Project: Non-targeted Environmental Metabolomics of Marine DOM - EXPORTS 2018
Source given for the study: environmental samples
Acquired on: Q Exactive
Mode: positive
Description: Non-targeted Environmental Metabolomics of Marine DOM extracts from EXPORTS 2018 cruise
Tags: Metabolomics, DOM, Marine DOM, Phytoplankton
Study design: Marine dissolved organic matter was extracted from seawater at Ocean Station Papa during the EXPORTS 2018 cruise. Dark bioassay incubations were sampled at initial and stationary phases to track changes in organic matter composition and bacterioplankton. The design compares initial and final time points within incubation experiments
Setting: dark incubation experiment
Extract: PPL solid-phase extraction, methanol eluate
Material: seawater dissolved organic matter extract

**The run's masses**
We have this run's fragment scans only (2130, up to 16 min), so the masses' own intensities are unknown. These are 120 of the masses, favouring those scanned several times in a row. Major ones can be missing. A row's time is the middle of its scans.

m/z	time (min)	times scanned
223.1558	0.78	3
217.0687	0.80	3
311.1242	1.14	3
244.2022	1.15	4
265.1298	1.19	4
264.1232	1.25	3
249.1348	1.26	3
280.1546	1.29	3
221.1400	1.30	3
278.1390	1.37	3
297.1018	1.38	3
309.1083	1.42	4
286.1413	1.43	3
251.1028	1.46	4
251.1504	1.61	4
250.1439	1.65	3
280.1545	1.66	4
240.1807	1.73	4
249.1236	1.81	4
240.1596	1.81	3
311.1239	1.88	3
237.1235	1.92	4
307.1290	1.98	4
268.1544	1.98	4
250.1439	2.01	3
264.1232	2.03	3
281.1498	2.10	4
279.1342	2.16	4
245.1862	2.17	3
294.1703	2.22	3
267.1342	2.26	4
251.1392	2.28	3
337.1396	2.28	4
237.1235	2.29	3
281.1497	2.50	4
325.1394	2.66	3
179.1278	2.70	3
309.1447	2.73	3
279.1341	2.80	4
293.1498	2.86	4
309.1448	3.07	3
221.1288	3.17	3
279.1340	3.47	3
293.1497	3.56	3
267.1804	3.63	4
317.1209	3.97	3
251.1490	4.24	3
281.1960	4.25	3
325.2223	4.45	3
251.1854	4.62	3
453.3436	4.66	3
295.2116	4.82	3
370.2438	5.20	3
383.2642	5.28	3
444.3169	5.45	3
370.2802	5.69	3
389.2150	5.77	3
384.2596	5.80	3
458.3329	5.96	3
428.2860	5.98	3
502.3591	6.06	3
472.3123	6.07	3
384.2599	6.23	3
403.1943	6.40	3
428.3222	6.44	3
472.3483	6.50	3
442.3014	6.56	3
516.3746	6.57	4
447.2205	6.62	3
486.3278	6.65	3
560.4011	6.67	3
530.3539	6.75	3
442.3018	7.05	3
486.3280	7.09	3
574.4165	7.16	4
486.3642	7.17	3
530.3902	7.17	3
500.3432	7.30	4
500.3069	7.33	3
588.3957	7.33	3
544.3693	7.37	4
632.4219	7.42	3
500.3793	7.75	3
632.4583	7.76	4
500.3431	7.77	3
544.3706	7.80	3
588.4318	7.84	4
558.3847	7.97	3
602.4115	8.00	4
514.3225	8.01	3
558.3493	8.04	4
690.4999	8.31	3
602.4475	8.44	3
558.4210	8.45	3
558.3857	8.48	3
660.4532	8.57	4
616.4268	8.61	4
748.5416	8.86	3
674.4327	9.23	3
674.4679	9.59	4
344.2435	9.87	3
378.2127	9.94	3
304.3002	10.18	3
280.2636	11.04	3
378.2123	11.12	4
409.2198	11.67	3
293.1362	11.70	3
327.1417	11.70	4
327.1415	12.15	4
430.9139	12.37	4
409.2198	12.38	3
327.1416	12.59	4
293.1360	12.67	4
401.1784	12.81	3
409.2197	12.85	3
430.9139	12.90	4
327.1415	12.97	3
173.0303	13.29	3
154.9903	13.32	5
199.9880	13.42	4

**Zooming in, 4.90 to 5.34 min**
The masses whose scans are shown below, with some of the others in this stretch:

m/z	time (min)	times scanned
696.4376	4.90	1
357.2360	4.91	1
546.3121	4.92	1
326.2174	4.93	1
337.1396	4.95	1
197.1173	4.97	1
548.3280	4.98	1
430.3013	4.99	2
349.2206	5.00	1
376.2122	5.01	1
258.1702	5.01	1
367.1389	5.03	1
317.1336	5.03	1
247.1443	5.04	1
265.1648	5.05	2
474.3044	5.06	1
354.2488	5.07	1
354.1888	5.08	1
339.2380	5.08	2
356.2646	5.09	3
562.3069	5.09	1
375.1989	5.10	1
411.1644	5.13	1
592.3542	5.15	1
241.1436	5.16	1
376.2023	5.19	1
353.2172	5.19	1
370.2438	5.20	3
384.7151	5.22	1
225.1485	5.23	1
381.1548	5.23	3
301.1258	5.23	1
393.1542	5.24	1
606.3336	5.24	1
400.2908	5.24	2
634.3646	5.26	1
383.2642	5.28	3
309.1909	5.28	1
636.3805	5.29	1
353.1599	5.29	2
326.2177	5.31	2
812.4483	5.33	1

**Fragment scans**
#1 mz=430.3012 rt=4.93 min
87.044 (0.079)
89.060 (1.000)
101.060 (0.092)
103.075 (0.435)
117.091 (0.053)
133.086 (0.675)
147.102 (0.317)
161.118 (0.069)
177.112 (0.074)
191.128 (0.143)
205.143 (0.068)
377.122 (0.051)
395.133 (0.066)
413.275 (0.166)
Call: Likely formula C19H40O9 ([M+NH4]+, ion C19H44NO9+). Confidence 0.96. Likely class: Organooxygen compounds.
Annotated peaks: 87.044 C4H7O2+; 89.060 C4H9O2+; 101.060 C5H9O2+; 103.075 C5H11O2+; 117.091 C6H13O2+; 133.086 C6H13O3+; 147.102 C7H15O3+; 161.118 C8H17O3+; 177.112 C8H17O4+; 191.128 C9H19O4+; 205.143 C10H21O4+; 413.275 C19H41O9+

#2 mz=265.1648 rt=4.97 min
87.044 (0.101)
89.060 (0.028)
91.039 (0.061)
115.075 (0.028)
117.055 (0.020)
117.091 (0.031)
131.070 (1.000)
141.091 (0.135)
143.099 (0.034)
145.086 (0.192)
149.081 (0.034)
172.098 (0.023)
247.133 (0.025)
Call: Likely formula C12H24O6 ([M+H]+, ion C12H25O6+). Confidence 0.93.
Annotated peaks: 87.044 C4H7O2+; 91.039 C3H7O3+; 131.070 C6H11O3+; 141.091 C8H13O2+; 145.086 C7H13O3+

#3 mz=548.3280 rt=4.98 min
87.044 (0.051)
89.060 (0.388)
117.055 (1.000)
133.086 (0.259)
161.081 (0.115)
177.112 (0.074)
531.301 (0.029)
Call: Likely COC(=O)COCCOCCOCCOCCOCCOCCOCCOCCOCCOCCO (C23H46O13, [M+NH4]+). Confidence 0.73.
Annotated peaks: 87.044 C4H7O2+; 89.060 C4H9O2+; 117.055 C5H9O3+; 133.086 C6H13O3+; 161.081 C7H13O4+; 177.112 C8H17O4+
Possible structures for C23H46O13 [M+NH4]+ (probability): COC(=O)COCCOCCOCCOCCOCCOCCOCCOCCOCCOCCO 0.73; O=C(O)CCOCCOCCOCCOCCOCCOCCOCCOCCOCCOCCO 0.04; not listed 0.23

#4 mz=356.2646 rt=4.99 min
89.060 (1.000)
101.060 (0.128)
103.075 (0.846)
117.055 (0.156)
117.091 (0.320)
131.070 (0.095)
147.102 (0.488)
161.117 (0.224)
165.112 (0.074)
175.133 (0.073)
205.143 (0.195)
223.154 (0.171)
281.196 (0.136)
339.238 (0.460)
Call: Likely formula C16H34O7 ([M+NH4]+, ion C16H38NO7+). Confidence 0.97. Likely class: Organooxygen compounds.
Annotated peaks: 89.060 C4H9O2+; 101.060 C5H9O2+; 103.075 C5H11O2+; 117.055 C5H9O3+; 117.091 C6H13O2+; 131.070 C6H11O3+; 147.102 C7H15O3+; 161.117 C8H17O3+; 165.112 C7H17O4+; 175.133 C9H19O3+; 223.154 C10H23O5+; 281.196 C13H29O6+; 339.238 C16H35O7+
Possible structures for C16H34O7 [M+NH4]+ (probability): OCCCOCCCOCCCOCCCOCCOCCO (in silico) 0.07; CC(O)COC(C)COC(C)COC(C)COCCOCCO 0.04; not listed 0.89

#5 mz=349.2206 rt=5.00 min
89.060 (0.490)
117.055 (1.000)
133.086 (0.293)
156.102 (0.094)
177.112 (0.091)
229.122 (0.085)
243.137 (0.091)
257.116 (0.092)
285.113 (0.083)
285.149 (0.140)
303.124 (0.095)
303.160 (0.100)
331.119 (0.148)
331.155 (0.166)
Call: Fragments with one fitting formula: 156.102 C8H14NO2+, 133.086 C6H13O3+, 117.055 C5H9O3+, 89.060 C4H9O2+.

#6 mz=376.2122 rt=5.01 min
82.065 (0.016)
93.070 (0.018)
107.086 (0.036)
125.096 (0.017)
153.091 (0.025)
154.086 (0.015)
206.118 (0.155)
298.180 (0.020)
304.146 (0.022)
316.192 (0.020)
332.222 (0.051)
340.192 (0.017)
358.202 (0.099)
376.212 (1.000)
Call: Composition C21H30NO5+; not identified further. Confidence 1.00.
Annotated peaks: 82.065 C5H8N+; 93.070 C7H9+; 107.086 C8H11+; 125.096 C8H13O+; 153.091 C9H13O2+; 154.086 C8H12NO2+; 206.118 C12H16NO2+; 298.180 C19H24NO2+; 304.146 C21H20O2+•; 316.192 C19H26NO3+; 332.222 C20H30NO3+; 340.192 C21H26NO3+; 358.202 C21H28NO4+; 376.212 C21H30NO5+ precursor

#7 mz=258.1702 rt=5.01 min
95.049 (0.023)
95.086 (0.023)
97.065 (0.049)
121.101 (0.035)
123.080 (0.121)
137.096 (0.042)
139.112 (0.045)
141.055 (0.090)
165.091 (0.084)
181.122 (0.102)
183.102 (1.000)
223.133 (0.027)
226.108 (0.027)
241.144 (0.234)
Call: Composition C13H24NO4+; not identified further. Confidence 1.00.
Annotated peaks: 97.065 C6H9O+; 123.080 C8H11O+; 137.096 C9H13O+; 139.112 C9H15O+; 141.055 C7H9O3+; 165.091 C10H13O2+; 181.122 C11H17O2+; 183.102 C10H15O3+; 241.144 C13H21O4+

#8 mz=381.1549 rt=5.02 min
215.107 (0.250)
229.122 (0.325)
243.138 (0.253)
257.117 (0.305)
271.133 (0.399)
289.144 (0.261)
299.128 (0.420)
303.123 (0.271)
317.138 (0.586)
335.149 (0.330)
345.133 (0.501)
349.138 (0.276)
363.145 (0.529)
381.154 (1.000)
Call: Likely formula C19H24O8 ([M+H]+, ion C19H25O8+). Confidence 0.96.
Annotated peaks: 215.107 C14H15O2+; 229.122 C15H17O2+; 243.138 C16H19O2+; 257.117 C16H17O3+; 271.133 C17H19O3+; 289.144 C17H21O4+; 299.128 C18H19O4+; 303.123 C17H19O5+; 317.138 C18H21O5+; 335.149 C18H23O6+; 345.133 C19H21O6+; 381.154 C19H25O8+ precursor

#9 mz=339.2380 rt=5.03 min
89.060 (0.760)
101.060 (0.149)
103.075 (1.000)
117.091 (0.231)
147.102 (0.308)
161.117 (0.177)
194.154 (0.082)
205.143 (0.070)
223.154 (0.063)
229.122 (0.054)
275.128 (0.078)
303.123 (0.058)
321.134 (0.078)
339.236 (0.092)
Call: Appears at about the same time as scan 4, and together they fit one molecule, C16H34O7, as [M+NH4]+ there and [M+H]+ here. That would make the ion C16H35O7+.
Annotated peaks: 89.060 C4H9O2+; 101.060 C5H9O2+; 103.075 C5H11O2+; 117.091 C6H13O2+; 147.102 C7H15O3+; 161.117 C8H17O3+; 205.143 C10H21O4+; 223.154 C10H23O5+; 339.236 C16H35O7+ precursor

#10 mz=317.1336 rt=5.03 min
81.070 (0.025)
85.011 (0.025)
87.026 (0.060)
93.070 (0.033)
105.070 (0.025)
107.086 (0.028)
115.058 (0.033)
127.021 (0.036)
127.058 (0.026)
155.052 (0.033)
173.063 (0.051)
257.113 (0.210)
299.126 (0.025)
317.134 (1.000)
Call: Losses from the precursor: C2H4O2 to 257.113. Fragments with one fitting formula: 107.086 C8H11+, 105.070 C8H9+, 93.070 C7H9+, 81.070 C6H9+. Ranked ion formulas (unconfirmed): C15H26O3PS+, score 0.46.

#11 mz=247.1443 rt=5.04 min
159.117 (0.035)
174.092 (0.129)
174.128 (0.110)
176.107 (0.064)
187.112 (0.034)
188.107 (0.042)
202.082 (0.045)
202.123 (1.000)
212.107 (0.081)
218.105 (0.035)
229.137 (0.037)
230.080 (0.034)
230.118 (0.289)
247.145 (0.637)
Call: Composition C14H19N2O2+; not identified further. Confidence 1.00.
Annotated peaks: 174.092 C11H12NO+; 174.128 C12H16N+; 176.107 C11H14NO+; 188.107 C12H14NO+; 202.123 C13H16NO+; 212.107 C14H14NO+; 230.118 C14H16NO2+; 247.145 C14H19N2O2+ precursor

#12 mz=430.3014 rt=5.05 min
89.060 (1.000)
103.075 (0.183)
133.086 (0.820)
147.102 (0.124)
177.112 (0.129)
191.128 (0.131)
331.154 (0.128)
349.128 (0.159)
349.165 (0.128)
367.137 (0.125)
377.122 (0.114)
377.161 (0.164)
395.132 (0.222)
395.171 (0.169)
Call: Likely formula C19H40O9 ([M+NH4]+, ion C19H44NO9+). Confidence 0.98. Likely class: Organooxygen compounds.
Annotated peaks: 89.060 C4H9O2+; 103.075 C5H11O2+; 133.086 C6H13O3+; 147.102 C7H15O3+; 177.112 C8H17O4+; 191.128 C9H19O4+

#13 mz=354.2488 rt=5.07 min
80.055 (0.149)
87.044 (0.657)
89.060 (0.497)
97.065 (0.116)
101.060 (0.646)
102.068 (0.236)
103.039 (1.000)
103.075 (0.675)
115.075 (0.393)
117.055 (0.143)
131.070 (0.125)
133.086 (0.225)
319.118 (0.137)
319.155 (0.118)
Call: Likely formula C16H32O7 ([M+NH4]+, ion C16H36NO7+). Confidence 0.80.
Annotated peaks: 87.044 C4H7O2+; 89.060 C4H9O2+; 97.065 C6H9O+; 101.060 C5H9O2+; 103.039 C4H7O3+; 103.075 C5H11O2+; 115.075 C6H11O2+; 117.055 C5H9O3+; 131.070 C6H11O3+; 133.086 C6H13O3+

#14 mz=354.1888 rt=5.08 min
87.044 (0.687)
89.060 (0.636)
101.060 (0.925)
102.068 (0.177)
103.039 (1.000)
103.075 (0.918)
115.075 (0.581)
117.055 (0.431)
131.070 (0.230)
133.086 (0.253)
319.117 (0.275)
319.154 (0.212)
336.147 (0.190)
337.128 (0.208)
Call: Best ion formula, uncertain: C16H29NNaO6+. This ion alone may not settle the call. Confidence 0.60.
Annotated peaks: 87.044 C4H7O2+; 89.060 C4H9O2+; 101.060 C5H9O2+; 103.039 C4H7O3+; 103.075 C5H11O2+; 115.075 C6H11O2+; 117.055 C5H9O3+; 131.070 C6H11O3+; 133.086 C6H13O3+

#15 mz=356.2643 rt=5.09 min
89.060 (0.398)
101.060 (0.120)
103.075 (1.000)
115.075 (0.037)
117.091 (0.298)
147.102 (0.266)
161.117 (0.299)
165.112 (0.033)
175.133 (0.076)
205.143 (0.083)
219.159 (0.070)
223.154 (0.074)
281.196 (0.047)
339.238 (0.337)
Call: Likely formula C16H34O7 ([M+NH4]+, ion C16H38NO7+). Confidence 0.98. Likely class: Organooxygen compounds.
Annotated peaks: 89.060 C4H9O2+; 101.060 C5H9O2+; 103.075 C5H11O2+; 117.091 C6H13O2+; 147.102 C7H15O3+; 161.117 C8H17O3+; 175.133 C9H19O3+; 223.154 C10H23O5+; 281.196 C13H29O6+; 339.238 C16H35O7+
Possible structures for C16H34O7 [M+NH4]+ (probability): OCCCOCCCOCCCOCCCOCCOCCO (in silico) 0.07; CC(O)COC(C)COC(C)COC(C)COCCOCCO 0.04; not listed 0.89

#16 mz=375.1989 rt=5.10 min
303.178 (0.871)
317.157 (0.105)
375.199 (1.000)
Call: Likely formula C16H32O8 ([M+Na]+, ion C16H32NaO8+). This ion alone may not settle the call. Confidence 0.91.
Annotated peaks: 303.178 C13H28NaO6+; 317.157 C13H26NaO7+; 375.199 C16H32NaO8+ precursor

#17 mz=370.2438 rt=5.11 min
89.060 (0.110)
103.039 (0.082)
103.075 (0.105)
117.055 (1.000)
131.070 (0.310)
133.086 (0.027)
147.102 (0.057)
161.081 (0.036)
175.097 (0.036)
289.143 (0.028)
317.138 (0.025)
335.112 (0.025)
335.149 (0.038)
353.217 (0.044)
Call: Likely formula C16H32O8 ([M+NH4]+, ion C16H36NO8+). Confidence 0.96. Likely class: Carboxylic acids and derivatives.
Annotated peaks: 89.060 C4H9O2+; 103.039 C4H7O3+; 103.075 C5H11O2+; 117.055 C5H9O3+; 131.070 C6H11O3+; 147.102 C7H15O3+; 353.217 C16H33O8+

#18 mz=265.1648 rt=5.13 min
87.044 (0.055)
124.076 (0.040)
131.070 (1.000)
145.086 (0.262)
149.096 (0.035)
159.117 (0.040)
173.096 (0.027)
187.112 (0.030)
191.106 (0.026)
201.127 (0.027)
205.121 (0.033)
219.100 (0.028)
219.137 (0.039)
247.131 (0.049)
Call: Likely formula C12H24O6 ([M+H]+, ion C12H25O6+). Confidence 0.92.
Annotated peaks: 87.044 C4H7O2+; 131.070 C6H11O3+; 145.086 C7H13O3+

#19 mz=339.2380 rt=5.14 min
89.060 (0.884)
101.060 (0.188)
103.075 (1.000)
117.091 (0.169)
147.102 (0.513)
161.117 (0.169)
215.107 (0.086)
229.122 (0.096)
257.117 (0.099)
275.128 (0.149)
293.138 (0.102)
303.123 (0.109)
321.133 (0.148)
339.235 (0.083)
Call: Comes out with scan 4, and the two masses fit one molecule, C16H34O7, as [M+NH4]+ there and [M+H]+ here. So this ion is probably C16H35O7+.
Annotated peaks: 89.060 C4H9O2+; 101.060 C5H9O2+; 103.075 C5H11O2+; 117.091 C6H13O2+; 147.102 C7H15O3+; 161.117 C8H17O3+; 339.235 C16H35O7+ precursor

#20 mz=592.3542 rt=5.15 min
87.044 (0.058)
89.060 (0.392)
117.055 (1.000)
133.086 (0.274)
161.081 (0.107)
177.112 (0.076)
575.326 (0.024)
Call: Likely COC(=O)COCCOCCOCCOCCOCCOCCOCCOCCOCCOCCOCCO (C25H50O14, [M+NH4]+). Confidence 0.74. Likely class: Carboxylic acids and derivatives.
Annotated peaks: 87.044 C4H7O2+; 89.060 C4H9O2+; 117.055 C5H9O3+; 133.086 C6H13O3+; 161.081 C7H13O4+; 177.112 C8H17O4+
Possible structures for C25H50O14 [M+NH4]+ (probability): COC(=O)COCCOCCOCCOCCOCCOCCOCCOCCOCCOCCOCCO 0.74; not listed 0.26

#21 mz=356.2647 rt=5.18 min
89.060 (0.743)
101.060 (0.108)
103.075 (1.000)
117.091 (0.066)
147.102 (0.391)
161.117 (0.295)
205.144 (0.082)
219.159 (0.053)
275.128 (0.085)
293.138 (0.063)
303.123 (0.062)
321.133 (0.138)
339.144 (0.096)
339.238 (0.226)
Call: Likely formula C16H34O7 ([M+NH4]+, ion C16H38NO7+). Confidence 0.96. Likely class: Organooxygen compounds.
Annotated peaks: 89.060 C4H9O2+; 101.060 C5H9O2+; 103.075 C5H11O2+; 117.091 C6H13O2+; 147.102 C7H15O3+; 161.117 C8H17O3+; 339.238 C16H35O7+

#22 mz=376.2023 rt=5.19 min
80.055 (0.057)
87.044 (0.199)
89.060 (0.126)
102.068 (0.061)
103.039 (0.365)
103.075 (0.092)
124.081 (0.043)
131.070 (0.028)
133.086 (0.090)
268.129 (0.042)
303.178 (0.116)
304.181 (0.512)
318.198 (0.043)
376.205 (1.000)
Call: Fragments with one fitting formula: 133.086 C6H13O3+, 131.070 C6H11O3+, 103.075 C5H11O2+, 103.039 C4H7O3+, 89.060 C4H9O2+, 87.044 C4H7O2+.

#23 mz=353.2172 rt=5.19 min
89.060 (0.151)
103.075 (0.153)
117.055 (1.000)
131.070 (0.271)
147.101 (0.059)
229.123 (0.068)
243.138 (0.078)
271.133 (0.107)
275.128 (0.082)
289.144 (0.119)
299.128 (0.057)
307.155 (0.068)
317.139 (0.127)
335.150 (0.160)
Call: Elutes with scan 17, and together they fit one molecule, C16H32O8, as [M+NH4]+ there and [M+H]+ here. That would make the ion C16H33O8+.
Annotated peaks: 89.060 C4H9O2+; 103.075 C5H11O2+; 117.055 C5H9O3+; 131.070 C6H11O3+; 147.101 C7H15O3+

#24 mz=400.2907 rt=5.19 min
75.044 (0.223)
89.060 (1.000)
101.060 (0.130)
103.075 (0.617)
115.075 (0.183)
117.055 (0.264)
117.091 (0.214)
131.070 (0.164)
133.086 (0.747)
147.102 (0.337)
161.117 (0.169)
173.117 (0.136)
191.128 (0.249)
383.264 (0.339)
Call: Likely formula C18H38O8 ([M+NH4]+, ion C18H42NO8+). Confidence 0.94.
Annotated peaks: 75.044 C3H7O2+; 89.060 C4H9O2+; 101.060 C5H9O2+; 103.075 C5H11O2+; 115.075 C6H11O2+; 117.055 C5H9O3+; 117.091 C6H13O2+; 131.070 C6H11O3+; 133.086 C6H13O3+; 147.102 C7H15O3+; 161.117 C8H17O3+; 173.117 C9H17O3+; 191.128 C9H19O4+; 383.264 C18H39O8+

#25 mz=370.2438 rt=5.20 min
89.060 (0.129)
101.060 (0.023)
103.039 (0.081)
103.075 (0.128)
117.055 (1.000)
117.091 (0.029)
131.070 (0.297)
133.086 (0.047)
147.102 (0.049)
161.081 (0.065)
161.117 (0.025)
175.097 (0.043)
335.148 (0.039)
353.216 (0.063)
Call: Likely formula C16H32O8 ([M+NH4]+, ion C16H36NO8+). Confidence 0.95. Likely class: Carboxylic acids and derivatives.
Annotated peaks: 89.060 C4H9O2+; 103.039 C4H7O3+; 103.075 C5H11O2+; 117.055 C5H9O3+; 131.070 C6H11O3+; 133.086 C6H13O3+; 147.102 C7H15O3+; 161.081 C7H13O4+; 175.097 C8H15O4+; 353.216 C16H33O8+

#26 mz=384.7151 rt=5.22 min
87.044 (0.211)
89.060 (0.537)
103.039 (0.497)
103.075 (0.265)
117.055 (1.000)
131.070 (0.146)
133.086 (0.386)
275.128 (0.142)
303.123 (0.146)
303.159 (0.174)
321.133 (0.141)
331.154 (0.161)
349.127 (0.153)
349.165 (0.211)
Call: Fragments with one fitting formula: 133.086 C6H13O3+, 131.070 C6H11O3+, 117.055 C5H9O3+, 103.075 C5H11O2+, 103.039 C4H7O3+, 89.060 C4H9O2+, 87.044 C4H7O2+.

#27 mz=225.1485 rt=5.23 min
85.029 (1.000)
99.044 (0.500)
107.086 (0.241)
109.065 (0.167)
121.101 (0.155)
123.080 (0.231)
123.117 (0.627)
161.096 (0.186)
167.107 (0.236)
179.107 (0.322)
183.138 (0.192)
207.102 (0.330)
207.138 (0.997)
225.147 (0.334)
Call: Composition C13H21O3+; not identified further. Confidence 1.00.
Annotated peaks: 85.029 C4H5O2+; 99.044 C5H7O2+; 107.086 C8H11+; 109.065 C7H9O+; 121.101 C9H13+; 123.080 C8H11O+; 123.117 C9H15+; 161.096 C11H13O+; 167.107 C10H15O2+; 179.107 C11H15O2+; 183.138 C11H19O2+; 207.138 C13H19O2+; 225.147 C13H21O3+ precursor

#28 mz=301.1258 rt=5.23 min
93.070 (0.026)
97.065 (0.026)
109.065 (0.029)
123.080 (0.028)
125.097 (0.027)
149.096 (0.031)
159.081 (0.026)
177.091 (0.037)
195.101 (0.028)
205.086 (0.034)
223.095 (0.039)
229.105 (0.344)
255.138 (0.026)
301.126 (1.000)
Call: Fragments with one fitting formula: 149.096 C10H13O+, 125.097 C8H13O+, 123.080 C8H11O+, 109.065 C7H9O+, 97.065 C6H9O+, 93.070 C7H9+. Ranked ion formulas (unconfirmed): C18H21O2S+, score 0.39; C12H22NaO7+, score 0.24.

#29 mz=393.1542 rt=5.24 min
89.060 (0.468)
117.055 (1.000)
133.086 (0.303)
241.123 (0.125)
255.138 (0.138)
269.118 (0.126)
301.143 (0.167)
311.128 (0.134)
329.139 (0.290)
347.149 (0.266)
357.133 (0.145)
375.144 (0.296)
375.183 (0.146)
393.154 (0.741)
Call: Likely formula C20H24O8 ([M+H]+, ion C20H25O8+). Confidence 0.84.
Annotated peaks: 89.060 C4H9O2+; 117.055 C5H9O3+; 133.086 C6H13O3+; 241.123 C16H17O2+; 255.138 C17H19O2+; 269.118 C17H17O3+; 301.143 C18H21O4+; 311.128 C19H19O4+; 329.139 C19H21O5+; 347.149 C19H23O6+; 357.133 C20H21O6+; 375.144 C20H23O7+; 393.154 C20H25O8+ precursor

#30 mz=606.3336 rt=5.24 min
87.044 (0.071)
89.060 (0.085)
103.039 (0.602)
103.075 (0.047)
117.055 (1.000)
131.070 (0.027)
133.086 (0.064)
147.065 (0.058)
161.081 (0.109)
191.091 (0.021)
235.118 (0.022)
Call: Likely COC(=O)COCCOCCOCCOCCOCCOCCOCCOCCOCCOCCOCC(=O)O (C25H48O15, [M+NH4]+). Confidence 0.71. Likely class: Carboxylic acids and derivatives.
Annotated peaks: 87.044 C4H7O2+; 89.060 C4H9O2+; 103.039 C4H7O3+; 103.075 C5H11O2+; 117.055 C5H9O3+; 133.086 C6H13O3+; 147.065 C6H11O4+; 161.081 C7H13O4+
Possible structures for C25H48O15 [M+NH4]+ (probability): COC(=O)COCCOCCOCCOCCOCCOCCOCCOCCOCCOCCOCC(=O)O 0.71; not listed 0.29

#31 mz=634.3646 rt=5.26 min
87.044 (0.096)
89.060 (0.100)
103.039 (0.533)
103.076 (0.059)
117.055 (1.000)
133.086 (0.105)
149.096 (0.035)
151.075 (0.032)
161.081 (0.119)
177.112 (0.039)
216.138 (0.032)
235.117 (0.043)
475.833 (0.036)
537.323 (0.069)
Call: Likely formula C27H52O15 ([M+NH4]+, ion C27H56NO15+). Confidence 0.98. Likely class: Carboxylic acids and derivatives.
Annotated peaks: 87.044 C4H7O2+; 89.060 C4H9O2+; 103.039 C4H7O3+; 103.076 C5H11O2+; 117.055 C5H9O3+; 133.086 C6H13O3+; 161.081 C7H13O4+
Possible structures for C27H52O15 [M+NH4]+ (probability): COC(=O)COCCOCCOCCOCCOCCOCCOCCOCCOCCOCCOCCOC(C)=O 0.17; COC(=O)CCOCCOCCOCCOCCOCCOCCOCCOCCOCCOCCOCC(=O)OC 0.14; CCOC(=O)COCCOCCOCCOCCOCCOCCOCCOCCOCCOCCOCC(=O)OC (in silico) 0.13; not listed 0.56

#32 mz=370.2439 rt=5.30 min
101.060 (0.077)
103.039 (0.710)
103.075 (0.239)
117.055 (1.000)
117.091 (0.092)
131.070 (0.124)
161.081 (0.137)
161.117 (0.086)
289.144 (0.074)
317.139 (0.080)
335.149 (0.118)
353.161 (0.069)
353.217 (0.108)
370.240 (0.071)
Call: Likely formula C16H32O8 ([M+NH4]+, ion C16H36NO8+). Confidence 0.97. Likely class: Carboxylic acids and derivatives.
Annotated peaks: 101.060 C5H9O2+; 103.039 C4H7O3+; 103.075 C5H11O2+; 117.055 C5H9O3+; 117.091 C6H13O2+; 131.070 C6H11O3+; 161.081 C7H13O4+; 161.117 C8H17O3+; 353.217 C16H33O8+; 370.240 C16H36NO8+ precursor

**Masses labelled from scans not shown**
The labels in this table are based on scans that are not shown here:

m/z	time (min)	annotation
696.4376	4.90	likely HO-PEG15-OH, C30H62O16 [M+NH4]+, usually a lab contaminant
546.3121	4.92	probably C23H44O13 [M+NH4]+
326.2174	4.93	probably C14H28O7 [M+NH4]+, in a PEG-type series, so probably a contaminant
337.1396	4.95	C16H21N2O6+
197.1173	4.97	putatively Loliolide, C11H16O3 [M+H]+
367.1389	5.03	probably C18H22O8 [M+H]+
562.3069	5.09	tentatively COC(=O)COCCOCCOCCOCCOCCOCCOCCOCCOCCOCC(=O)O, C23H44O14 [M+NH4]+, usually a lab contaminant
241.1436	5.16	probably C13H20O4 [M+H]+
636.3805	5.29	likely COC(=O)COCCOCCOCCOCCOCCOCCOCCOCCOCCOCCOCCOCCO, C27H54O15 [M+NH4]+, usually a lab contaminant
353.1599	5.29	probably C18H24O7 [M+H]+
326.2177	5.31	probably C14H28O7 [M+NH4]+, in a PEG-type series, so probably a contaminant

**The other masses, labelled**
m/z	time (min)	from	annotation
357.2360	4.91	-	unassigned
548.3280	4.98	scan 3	likely COC(=O)COCCOCCOCCOCCOCCOCCOCCOCCOCCOCCO, C23H46O13 [M+NH4]+, usually a lab contaminant
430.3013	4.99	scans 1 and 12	probably C19H40O9 [M+NH4]+
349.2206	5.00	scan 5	unassigned
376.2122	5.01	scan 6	C21H30NO5+
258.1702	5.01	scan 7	C13H24NO4+
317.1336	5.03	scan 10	unassigned
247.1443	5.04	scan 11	C14H19N2O2+
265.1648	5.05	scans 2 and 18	probably C12H24O6 [M+H]+
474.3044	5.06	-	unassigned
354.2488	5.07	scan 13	probably C16H32O7 [M+NH4]+
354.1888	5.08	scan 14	tentatively C16H29NNaO6+
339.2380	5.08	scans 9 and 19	probably C16H34O7 [M+H]+
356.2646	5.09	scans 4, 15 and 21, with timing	probably [M+NH4]+ of the molecule that gives 339.2380 (C16H34O7)
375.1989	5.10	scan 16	probably C16H32O8 [M+Na]+
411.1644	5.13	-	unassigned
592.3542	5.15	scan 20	likely COC(=O)COCCOCCOCCOCCOCCOCCOCCOCCOCCOCCOCCO, C25H50O14 [M+NH4]+, usually a lab contaminant
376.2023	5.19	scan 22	unassigned
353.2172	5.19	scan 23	probably C16H32O8 [M+H]+
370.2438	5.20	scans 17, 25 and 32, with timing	probably [M+NH4]+ of the molecule that gives 353.2172 (C16H32O8)
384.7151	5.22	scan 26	unassigned
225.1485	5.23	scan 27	C13H21O3+
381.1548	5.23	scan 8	probably C19H24O8 [M+H]+
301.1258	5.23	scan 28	unassigned
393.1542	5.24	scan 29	probably C20H24O8 [M+H]+
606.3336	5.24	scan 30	likely COC(=O)COCCOCCOCCOCCOCCOCCOCCOCCOCCOCCOCC(=O)O, C25H48O15 [M+NH4]+, usually a lab contaminant
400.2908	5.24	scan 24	probably C18H38O8 [M+NH4]+, in a PEG-type series, so probably a contaminant
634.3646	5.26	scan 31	probably C27H52O15 [M+NH4]+
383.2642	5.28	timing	probably [M+H]+ of the molecule that gives 400.2908 (C18H38O8), in a PEG-type series, so probably a contaminant
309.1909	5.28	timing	probably [M+H]+ of the molecule that gives 326.2177 (C14H28O7), in a PEG-type series, so probably a contaminant
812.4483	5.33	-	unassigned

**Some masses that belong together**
- At 5.08 min, 2 masses probably come from one molecule, C16H34O7: 339.2380 [M+H]+ and 356.2646 [M+NH4]+.
- At 5.19 min, 2 masses probably come from one molecule, C16H32O8: 353.2172 [M+H]+ and 370.2438 [M+NH4]+.
- At 5.24 min, 2 masses probably come from one molecule, C18H38O8, in a PEG-type series, so probably a contaminant: 400.2908 [M+NH4]+ and 383.2642 [M+H]+.
- At 5.31 min, 2 masses probably come from one molecule, C14H28O7, in a PEG-type series, so probably a contaminant: 326.2177 [M+NH4]+ and 309.1909 [M+H]+.